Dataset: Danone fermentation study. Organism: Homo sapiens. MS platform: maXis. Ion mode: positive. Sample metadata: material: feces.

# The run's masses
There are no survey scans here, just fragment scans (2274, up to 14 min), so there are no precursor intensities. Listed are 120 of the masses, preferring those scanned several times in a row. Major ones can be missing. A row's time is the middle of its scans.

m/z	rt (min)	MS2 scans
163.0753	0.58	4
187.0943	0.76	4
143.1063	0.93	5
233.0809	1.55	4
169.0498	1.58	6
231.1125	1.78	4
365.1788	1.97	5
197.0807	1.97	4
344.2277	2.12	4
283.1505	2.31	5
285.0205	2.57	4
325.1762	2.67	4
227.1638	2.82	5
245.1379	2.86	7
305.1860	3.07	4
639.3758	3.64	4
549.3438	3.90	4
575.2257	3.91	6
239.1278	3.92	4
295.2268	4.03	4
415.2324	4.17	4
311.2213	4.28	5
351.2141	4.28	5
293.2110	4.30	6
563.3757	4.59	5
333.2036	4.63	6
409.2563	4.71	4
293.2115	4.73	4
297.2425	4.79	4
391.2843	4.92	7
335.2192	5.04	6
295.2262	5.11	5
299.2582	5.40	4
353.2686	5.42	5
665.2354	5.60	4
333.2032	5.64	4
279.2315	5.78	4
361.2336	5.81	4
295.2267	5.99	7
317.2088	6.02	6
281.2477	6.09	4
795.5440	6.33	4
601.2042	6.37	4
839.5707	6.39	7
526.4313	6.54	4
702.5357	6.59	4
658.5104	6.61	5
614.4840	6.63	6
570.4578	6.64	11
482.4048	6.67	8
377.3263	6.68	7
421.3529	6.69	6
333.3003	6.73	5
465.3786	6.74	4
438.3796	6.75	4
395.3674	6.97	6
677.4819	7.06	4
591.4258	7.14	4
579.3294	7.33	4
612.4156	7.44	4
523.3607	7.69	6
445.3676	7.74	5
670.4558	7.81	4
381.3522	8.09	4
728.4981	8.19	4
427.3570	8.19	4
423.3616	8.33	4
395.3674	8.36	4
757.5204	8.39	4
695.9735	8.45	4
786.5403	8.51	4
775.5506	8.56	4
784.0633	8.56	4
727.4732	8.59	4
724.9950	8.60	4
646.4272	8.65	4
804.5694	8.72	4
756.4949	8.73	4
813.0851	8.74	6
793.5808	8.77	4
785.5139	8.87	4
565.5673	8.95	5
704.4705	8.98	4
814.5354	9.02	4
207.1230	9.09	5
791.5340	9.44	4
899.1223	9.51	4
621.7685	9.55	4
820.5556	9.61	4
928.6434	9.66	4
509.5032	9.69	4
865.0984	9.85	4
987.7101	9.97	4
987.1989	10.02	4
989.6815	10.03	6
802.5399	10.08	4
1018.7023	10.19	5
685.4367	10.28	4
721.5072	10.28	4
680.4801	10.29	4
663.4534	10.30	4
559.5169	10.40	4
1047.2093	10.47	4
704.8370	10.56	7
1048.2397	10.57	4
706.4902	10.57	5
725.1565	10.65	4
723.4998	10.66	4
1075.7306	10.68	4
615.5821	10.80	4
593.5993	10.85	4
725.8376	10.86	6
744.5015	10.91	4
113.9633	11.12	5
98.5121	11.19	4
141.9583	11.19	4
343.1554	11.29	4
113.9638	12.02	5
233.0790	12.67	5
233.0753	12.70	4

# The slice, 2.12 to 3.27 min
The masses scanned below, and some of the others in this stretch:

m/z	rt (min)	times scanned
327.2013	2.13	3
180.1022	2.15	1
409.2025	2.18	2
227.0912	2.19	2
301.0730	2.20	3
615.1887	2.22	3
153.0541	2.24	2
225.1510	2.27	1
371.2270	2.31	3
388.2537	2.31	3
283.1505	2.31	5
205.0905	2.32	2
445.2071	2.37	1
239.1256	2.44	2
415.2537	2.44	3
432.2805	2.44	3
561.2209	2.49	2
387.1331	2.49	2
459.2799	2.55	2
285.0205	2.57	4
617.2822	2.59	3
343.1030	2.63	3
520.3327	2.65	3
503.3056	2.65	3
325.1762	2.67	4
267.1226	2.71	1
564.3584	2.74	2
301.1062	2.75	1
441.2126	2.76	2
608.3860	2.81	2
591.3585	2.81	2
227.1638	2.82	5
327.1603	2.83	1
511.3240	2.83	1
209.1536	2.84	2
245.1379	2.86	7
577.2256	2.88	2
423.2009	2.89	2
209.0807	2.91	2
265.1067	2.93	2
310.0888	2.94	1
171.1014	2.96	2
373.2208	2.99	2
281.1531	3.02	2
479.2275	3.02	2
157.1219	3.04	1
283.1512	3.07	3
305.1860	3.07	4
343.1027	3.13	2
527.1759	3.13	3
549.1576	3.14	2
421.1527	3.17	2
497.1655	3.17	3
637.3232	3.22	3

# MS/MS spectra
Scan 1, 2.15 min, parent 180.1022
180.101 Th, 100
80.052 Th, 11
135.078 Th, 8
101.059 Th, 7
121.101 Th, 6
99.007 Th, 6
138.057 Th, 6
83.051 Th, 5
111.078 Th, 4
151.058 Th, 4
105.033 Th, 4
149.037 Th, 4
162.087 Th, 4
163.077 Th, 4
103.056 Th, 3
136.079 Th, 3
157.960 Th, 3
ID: Peaks explained: 121.101 C9H13+, 105.033 C7H5O+, 101.059 C5H9O2+. Ion formula probably C10H14NO2+.

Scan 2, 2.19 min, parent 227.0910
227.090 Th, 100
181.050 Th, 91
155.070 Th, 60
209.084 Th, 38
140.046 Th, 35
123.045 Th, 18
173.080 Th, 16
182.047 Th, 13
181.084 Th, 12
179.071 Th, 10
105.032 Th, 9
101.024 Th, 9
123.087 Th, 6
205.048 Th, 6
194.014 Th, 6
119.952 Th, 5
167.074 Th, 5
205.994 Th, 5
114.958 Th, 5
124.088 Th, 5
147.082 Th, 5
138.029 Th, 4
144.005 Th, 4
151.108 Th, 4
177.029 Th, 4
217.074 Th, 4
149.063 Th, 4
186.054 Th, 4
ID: Peaks explained: 181.050 C9H9O4+, 173.080 C8H13O4+, 155.070 C8H11O3+, 123.045 C7H7O2+, 105.032 C7H5O+. C11H15O5+; most likely C11H14O5 as [M+H]+. No structure assigned. Confidence 0.94.
Chance of each structure for C11H14O5 [M+H]+:
- COc1cc(C(=O)CCO)cc(OC)c1O (0.33)
- 3-hydroxy-1-(2-hydroxy-4,5-dimethoxyphenyl)propan-1-one, COc1cc(O)c(C(=O)CCO)cc1OC (0.15)
- 3-hydroxy-1-(3-hydroxy-4,5-dimethoxyphenyl)propan-1-one, COc1cc(C(=O)CCO)cc(O)c1OC (0.06)
- 3-hydroxy-1-(2-hydroxy-4,6-dimethoxyphenyl)propan-1-one, COc1cc(O)c(C(=O)CCO)c(OC)c1 (0.03)
- other (0.43)

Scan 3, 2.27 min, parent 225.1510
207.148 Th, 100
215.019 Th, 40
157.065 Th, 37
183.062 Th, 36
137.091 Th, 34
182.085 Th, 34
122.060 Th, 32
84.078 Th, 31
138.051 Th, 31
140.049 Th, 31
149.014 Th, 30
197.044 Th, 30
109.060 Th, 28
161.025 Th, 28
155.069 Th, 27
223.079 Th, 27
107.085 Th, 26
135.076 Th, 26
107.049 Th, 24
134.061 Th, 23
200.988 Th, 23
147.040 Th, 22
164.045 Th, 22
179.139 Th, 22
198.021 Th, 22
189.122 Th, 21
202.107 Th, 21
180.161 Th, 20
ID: Unknown.

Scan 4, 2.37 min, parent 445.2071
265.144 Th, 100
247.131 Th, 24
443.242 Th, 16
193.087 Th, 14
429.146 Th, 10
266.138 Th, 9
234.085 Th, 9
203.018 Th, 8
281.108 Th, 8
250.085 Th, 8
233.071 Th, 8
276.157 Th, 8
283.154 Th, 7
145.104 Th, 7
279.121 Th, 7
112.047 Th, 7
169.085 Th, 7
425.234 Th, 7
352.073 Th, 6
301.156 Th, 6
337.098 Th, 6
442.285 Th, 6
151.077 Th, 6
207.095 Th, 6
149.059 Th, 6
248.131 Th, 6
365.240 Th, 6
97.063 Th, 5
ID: Fragment formulas: 283.154 C15H23O5+, 279.121 C15H19O5+, 265.144 C15H21O4+, 247.131 C15H19O3+, 203.018 C7H7O7+, 169.085 C9H13O3+. Ion formula C21H33O10+; adduct and structure open. Confidence 0.93.
Chance of each structure for C21H32O10 [M+H]+:
- dihydrophaseic acid 4-O-glucoside, CC(C=CC1(O)C2(C)COC1(C)CC(OC1OC(CO)C(O)C(O)C1O)C2)=CC(=O)O (0.19)
- other (0.81)

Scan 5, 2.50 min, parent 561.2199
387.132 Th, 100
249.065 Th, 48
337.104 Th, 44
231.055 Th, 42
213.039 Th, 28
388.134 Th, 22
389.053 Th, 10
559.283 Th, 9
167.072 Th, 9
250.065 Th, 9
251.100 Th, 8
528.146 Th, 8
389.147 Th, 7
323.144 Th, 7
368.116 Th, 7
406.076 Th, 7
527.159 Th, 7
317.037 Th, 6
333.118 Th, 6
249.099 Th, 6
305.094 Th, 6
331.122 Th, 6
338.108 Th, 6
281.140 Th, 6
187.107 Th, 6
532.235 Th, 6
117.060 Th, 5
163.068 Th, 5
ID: Formula candidates: C29H34N2NaO8+, score 0.13.

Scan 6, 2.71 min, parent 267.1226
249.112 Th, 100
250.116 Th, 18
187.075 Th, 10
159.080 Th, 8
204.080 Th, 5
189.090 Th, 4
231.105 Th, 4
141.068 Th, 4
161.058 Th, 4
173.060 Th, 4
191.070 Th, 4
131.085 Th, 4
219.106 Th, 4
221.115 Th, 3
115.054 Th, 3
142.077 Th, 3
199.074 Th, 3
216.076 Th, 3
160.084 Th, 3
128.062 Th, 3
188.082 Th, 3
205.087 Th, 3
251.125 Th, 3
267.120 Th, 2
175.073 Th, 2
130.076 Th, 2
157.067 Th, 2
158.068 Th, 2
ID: C14H19O5+; most likely C14H18O5 as [M+H]+. No structure assigned. Confidence 0.91.

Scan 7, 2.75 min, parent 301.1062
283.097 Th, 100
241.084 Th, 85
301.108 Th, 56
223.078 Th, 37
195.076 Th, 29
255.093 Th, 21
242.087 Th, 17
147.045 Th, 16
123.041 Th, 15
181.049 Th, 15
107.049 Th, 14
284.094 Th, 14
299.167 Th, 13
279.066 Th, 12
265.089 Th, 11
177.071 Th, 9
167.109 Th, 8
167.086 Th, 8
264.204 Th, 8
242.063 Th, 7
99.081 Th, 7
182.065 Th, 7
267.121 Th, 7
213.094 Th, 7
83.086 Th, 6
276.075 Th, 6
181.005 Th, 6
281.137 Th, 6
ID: Neutral losses: C2H4O2 to 241.084. Ion formula probably C17H17O5+.

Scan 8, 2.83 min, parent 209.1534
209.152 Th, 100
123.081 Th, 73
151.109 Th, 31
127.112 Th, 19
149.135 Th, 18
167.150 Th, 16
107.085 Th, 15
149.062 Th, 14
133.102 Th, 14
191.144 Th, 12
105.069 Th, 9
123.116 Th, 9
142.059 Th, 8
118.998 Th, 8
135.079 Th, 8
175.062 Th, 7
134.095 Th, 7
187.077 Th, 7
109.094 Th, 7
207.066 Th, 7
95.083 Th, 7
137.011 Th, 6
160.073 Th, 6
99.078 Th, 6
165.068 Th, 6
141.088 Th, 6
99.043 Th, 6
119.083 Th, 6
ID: Ion formula C13H21O2+; adduct and structure open. Confidence 0.99.
Chance of each structure for C13H20O2 [M+H]+:
- CC(=O)C=CC12OC1(C)CCCC2(C)C (0.33)
- hydroxy-beta-ionone, CC(=O)C=CC1=C(C)CC(O)CC1(C)C (0.07)
- CC(=O)CC=C1C2(C)CCC(O2)C1(C)C (in silico) (0.03)
- other (0.57)

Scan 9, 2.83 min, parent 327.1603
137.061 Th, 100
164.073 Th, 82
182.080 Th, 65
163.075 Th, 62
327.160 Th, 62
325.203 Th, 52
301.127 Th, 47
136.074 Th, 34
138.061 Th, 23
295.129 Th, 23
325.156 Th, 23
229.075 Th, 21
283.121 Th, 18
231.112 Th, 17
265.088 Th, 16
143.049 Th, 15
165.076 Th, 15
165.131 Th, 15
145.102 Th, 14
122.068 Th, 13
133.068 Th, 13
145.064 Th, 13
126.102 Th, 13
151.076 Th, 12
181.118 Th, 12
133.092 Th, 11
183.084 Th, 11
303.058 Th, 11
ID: Ion formula C20H23O4+; adduct and structure open. This scan alone may not settle the call. Much of the strong signal is not assigned to this ion.

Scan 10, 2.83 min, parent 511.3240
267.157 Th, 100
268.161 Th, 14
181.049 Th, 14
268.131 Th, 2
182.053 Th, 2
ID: Ion formula C26H48NaO8+; adduct and structure open. Confidence 0.98.

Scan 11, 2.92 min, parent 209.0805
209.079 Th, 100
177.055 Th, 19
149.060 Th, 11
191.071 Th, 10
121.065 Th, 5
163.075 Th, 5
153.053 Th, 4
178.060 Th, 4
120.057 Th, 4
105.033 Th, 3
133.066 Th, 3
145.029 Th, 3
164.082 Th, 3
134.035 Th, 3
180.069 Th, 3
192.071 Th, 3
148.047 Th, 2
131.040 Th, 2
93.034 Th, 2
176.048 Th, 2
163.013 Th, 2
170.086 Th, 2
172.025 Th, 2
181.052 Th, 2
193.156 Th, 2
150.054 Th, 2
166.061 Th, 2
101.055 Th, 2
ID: Ion formula C11H13O4+; adduct and structure open. Confidence 1.00.
Chance of each structure for C11H12O4 [M+H]+:
- Sinapaldehyde, COc1cc(C=CC=O)cc(OC)c1O (0.21)
- other (0.79)

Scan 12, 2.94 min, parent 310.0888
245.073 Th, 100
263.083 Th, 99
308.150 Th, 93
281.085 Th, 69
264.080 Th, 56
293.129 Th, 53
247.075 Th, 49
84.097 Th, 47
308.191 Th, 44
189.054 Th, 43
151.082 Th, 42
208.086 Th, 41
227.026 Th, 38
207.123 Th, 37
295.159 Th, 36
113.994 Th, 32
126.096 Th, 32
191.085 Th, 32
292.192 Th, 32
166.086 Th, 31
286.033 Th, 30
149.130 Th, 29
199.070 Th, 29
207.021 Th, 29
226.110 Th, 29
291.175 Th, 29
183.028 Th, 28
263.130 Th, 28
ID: Small ions: 166.086 C9H12NO2+.

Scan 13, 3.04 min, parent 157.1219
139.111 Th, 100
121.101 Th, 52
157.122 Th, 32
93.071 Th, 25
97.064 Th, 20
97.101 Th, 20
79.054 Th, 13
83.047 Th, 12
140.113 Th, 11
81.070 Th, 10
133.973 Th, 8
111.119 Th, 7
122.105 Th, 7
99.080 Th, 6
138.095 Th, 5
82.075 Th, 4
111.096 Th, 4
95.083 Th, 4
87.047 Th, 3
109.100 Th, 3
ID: Peaks explained: 139.111 C9H15O+, 121.101 C9H13+. C9H17O2+; most likely C9H16O2 as [M+H]+. No structure assigned. Confidence 0.97.
Chance of each structure for C9H16O2 [M+H]+:
- Delta-nonalactone, CCCCC1CCCC(=O)O1 (0.25)
- -Nonanolactone, CCCCCC1CCC(=O)O1 (0.07)
- 3-Methyl-4-octanolide, CCCCC1OC(=O)CC1C (0.06)
- other (0.62)

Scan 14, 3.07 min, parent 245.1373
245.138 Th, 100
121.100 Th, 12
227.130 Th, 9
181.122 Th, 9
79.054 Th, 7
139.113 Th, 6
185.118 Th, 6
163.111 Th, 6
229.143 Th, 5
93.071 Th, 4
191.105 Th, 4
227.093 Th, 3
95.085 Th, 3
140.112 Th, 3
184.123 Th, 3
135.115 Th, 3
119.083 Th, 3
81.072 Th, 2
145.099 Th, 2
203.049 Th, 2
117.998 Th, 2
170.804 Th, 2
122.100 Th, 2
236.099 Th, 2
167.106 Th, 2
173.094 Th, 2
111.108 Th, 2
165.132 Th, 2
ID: Neutral losses: 3 H2O to 191.105, CH2O2 + H2O to 181.122. Ion formula probably C12H21O5+. This scan alone may not settle the call.

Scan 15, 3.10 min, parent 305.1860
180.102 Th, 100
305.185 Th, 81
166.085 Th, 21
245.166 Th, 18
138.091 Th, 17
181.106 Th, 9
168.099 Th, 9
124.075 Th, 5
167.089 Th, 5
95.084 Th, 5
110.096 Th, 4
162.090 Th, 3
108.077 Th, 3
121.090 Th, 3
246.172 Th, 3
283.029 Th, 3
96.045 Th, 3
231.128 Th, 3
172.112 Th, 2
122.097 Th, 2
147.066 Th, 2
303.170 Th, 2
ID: C17H25N2O3+; most likely C17H24N2O3 as [M+H]+. No structure assigned. This scan alone may not settle the call. Confidence 0.75.

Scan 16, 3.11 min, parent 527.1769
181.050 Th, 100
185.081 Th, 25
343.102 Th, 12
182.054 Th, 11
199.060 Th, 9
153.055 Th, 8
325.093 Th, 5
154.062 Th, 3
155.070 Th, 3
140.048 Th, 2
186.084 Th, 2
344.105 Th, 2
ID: Tentatively COc1cc(C(=O)OCC2OC(Oc3cc(OC)c(OC)c(OC)c3)C(O)C(O)C2O)cc(OC)c1O or a related isomer (C24H30O13, [M+H]+). Confidence 0.53.
Chance of each structure for C24H30O13 [M+H]+:
- COc1cc(C(=O)OCC2OC(Oc3cc(OC)c(OC)c(OC)c3)C(O)C(O)C2O)cc(OC)c1O (0.12)
- COc1cc(OC)c(OC2OC(COC(=O)c3cc(OC)c(O)c(OC)c3)C(O)C(O)C2O)c(OC)c1 (in silico) (0.04)
- other (0.84)

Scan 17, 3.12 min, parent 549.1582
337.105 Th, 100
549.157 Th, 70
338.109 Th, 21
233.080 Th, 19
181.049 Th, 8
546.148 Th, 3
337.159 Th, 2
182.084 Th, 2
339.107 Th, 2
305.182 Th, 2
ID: Appears at about the same time as scan 16, and together they fit one molecule, C24H30O13, as [M+H]+ there and [M+Na]+ here. Tentatively COc1cc(C(=O)OCC2OC(Oc3cc(OC)c(OC)c(OC)c3)C(O)C(O)C2O)cc(OC)c1O or a related isomer (C24H30O13, [M+Na]+). This ion alone may not settle the call. Confidence 0.52.

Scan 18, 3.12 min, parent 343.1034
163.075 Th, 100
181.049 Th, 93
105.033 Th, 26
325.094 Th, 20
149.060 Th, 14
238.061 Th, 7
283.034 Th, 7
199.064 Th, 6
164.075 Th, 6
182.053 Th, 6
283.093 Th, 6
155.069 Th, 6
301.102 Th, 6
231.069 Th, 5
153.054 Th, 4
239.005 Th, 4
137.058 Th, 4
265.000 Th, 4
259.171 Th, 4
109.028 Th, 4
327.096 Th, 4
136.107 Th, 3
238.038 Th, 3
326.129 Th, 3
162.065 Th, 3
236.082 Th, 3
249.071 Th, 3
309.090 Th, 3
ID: Neutral losses: C6H10O5 to 181.049. Ion formula probably C15H19O9+. This scan alone may not settle the call. Confidence 0.69.

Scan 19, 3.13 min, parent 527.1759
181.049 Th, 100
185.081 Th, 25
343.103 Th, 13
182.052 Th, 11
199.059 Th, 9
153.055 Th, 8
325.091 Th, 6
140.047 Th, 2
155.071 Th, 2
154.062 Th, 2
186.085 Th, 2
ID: Fragments: 185.081 C9H13O4+, 181.049 C9H9O4+. Tentatively COc1cc(C(=O)OCC2OC(Oc3cc(OC)c(OC)c(OC)c3)C(O)C(O)C2O)cc(OC)c1O or a related isomer (C24H30O13, [M+H]+). Confidence 0.53.
Chance of each structure for C24H30O13 [M+H]+:
- COc1cc(C(=O)OCC2OC(Oc3cc(OC)c(OC)c(OC)c3)C(O)C(O)C2O)cc(OC)c1O (0.12)
- COc1cc(OC)c(OC2OC(COC(=O)c3cc(OC)c(O)c(OC)c3)C(O)C(O)C2O)c(OC)c1 (in silico) (0.04)
- other (0.84)

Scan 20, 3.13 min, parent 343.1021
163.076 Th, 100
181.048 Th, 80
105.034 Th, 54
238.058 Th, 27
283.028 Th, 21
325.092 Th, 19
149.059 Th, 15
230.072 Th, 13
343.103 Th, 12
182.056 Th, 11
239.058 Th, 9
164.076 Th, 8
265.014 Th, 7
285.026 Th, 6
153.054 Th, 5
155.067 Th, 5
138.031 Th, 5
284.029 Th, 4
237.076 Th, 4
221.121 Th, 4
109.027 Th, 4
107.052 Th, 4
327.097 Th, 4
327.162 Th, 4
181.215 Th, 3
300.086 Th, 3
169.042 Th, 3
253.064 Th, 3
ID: Neutral losses: H2O to 325.092, C6H10O5 to 181.048. Tentatively COc1cc(C(=O)OCC2OC(O)C(O)C(O)C2O)cc(OC)c1O or a related isomer (C15H20O10, [M+H-H2O]+). This scan alone may not settle the call. Confidence 0.50.

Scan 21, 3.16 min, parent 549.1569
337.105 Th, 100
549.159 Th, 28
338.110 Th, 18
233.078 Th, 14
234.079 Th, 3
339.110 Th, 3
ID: Comes out with scan 16, and the two masses fit one molecule, C24H30O13, as [M+H]+ there and [M+Na]+ here. Tentatively COc1cc(C(=O)OCC2OC(Oc3cc(OC)c(OC)c(OC)c3)C(O)C(O)C2O)cc(OC)c1O or a related isomer (C24H30O13, [M+Na]+). This ion alone may not settle the call. Confidence 0.52.

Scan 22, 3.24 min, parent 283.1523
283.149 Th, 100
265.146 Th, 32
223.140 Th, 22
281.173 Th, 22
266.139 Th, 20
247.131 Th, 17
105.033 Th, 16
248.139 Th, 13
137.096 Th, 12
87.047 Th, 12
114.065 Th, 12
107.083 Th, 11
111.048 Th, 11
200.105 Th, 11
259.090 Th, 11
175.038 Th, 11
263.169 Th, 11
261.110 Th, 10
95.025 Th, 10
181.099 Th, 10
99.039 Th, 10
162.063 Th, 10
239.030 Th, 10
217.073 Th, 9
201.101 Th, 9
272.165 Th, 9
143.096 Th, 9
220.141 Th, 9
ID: Neutral losses: 2 H2O to 247.131. Small ions: 137.096 C9H13O+, 114.065 C4H8N3O+.

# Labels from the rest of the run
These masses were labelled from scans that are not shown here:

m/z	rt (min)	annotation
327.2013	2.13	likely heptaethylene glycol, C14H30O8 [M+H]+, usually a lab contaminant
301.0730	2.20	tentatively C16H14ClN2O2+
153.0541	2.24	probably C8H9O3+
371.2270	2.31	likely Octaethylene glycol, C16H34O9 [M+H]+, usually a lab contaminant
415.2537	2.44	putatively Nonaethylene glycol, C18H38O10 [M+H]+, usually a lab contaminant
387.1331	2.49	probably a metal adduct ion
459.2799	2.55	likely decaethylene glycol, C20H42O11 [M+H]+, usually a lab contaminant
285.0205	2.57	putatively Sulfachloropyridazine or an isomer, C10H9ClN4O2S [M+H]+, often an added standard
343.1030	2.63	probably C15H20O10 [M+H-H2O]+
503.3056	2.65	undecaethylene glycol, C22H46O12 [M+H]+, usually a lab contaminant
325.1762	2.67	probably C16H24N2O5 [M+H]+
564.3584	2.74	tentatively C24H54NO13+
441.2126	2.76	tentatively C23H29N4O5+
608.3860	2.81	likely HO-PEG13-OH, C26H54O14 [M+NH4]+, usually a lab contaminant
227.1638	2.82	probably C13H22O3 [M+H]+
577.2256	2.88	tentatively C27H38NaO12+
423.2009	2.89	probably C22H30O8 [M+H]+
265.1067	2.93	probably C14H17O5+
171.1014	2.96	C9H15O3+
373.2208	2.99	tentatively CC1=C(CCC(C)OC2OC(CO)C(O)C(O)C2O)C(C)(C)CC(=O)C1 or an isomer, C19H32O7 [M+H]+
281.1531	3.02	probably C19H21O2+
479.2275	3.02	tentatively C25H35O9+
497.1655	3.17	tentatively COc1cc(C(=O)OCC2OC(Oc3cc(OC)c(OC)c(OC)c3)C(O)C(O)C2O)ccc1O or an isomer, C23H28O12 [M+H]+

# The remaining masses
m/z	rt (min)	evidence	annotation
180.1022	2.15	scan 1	tentatively C10H14NO2+
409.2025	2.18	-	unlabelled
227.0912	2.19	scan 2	probably C11H14O5 [M+H]+
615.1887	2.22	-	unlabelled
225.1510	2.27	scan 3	unlabelled
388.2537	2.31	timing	probably [M+NH4]+ of the molecule that gives 371.2270 (likely Octaethylene glycol), usually a lab contaminant
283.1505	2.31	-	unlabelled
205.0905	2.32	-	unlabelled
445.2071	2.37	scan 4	C21H33O10+
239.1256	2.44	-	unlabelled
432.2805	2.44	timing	probably [M+NH4]+ of the molecule that gives 415.2537 (putatively Nonaethylene glycol), usually a lab contaminant
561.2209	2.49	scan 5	unlabelled
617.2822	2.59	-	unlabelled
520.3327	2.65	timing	probably [M+NH4]+ of the molecule that gives 503.3056 (undecaethylene glycol), usually a lab contaminant
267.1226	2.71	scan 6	probably C14H18O5 [M+H]+
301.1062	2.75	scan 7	tentatively C17H17O5+
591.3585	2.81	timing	probably [M+H]+ of the molecule that gives 608.3860 (likely HO-PEG13-OH), usually a lab contaminant
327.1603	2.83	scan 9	probably C20H23O4+ (the spectrum may be mixed)
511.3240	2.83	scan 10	C26H48NaO8+
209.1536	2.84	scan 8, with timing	probably [M+H-H2O]+ of the molecule that gives 227.1638 (C13H22O3)
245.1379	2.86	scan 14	tentatively C12H21O5+
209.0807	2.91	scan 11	C11H13O4+
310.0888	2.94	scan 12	unlabelled
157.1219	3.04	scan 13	probably C9H16O2 [M+H]+
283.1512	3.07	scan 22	unlabelled
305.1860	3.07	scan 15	probably C17H24N2O3 [M+H]+
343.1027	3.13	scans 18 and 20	tentatively COc1cc(C(=O)OCC2OC(O)C(O)C(O)C2O)cc(OC)c1O or an isomer, C15H20O10 [M+H-H2O]+
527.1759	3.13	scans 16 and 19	tentatively COc1cc(C(=O)OCC2OC(Oc3cc(OC)c(OC)c(OC)c3)C(O)C(O)C2O)cc(OC)c1O or an isomer, C24H30O13 [M+H]+
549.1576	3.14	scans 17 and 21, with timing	probably [M+Na]+ of the molecule that gives 527.1759 (C24H30O13)
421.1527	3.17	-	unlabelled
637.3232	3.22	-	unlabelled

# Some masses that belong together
- At 2.31 min, 2 masses probably come from one molecule, likely Octaethylene glycol (C16H34O9), usually a lab contaminant: 371.2270 [M+H]+ and 388.2537 [M+NH4]+.
- At 2.44 min, 2 masses probably come from one molecule, putatively Nonaethylene glycol (C18H38O10), usually a lab contaminant: 415.2537 [M+H]+ and 432.2805 [M+NH4]+.
- At 2.65 min, 2 masses probably come from one molecule, undecaethylene glycol (C22H46O12), usually a lab contaminant: 503.3056 [M+H]+ and 520.3327 [M+NH4]+.
- At 2.81 min, 2 masses probably come from one molecule, likely HO-PEG13-OH (C26H54O14), usually a lab contaminant: 608.3860 [M+NH4]+ and 591.3585 [M+H]+.
- At 2.82 min, 2 masses probably come from one molecule, C13H22O3: 227.1638 [M+H]+ and 209.1536 [M+H-H2O]+.
- At 3.13 min, 2 masses probably come from one molecule, tentatively COc1cc(C(=O)OCC2OC(Oc3cc(OC)c(OC)c(OC)c3)C(O)C(O)C2O)cc(OC)c1O or an isomer (C24H30O13): 527.1759 [M+H]+ and 549.1576 [M+Na]+.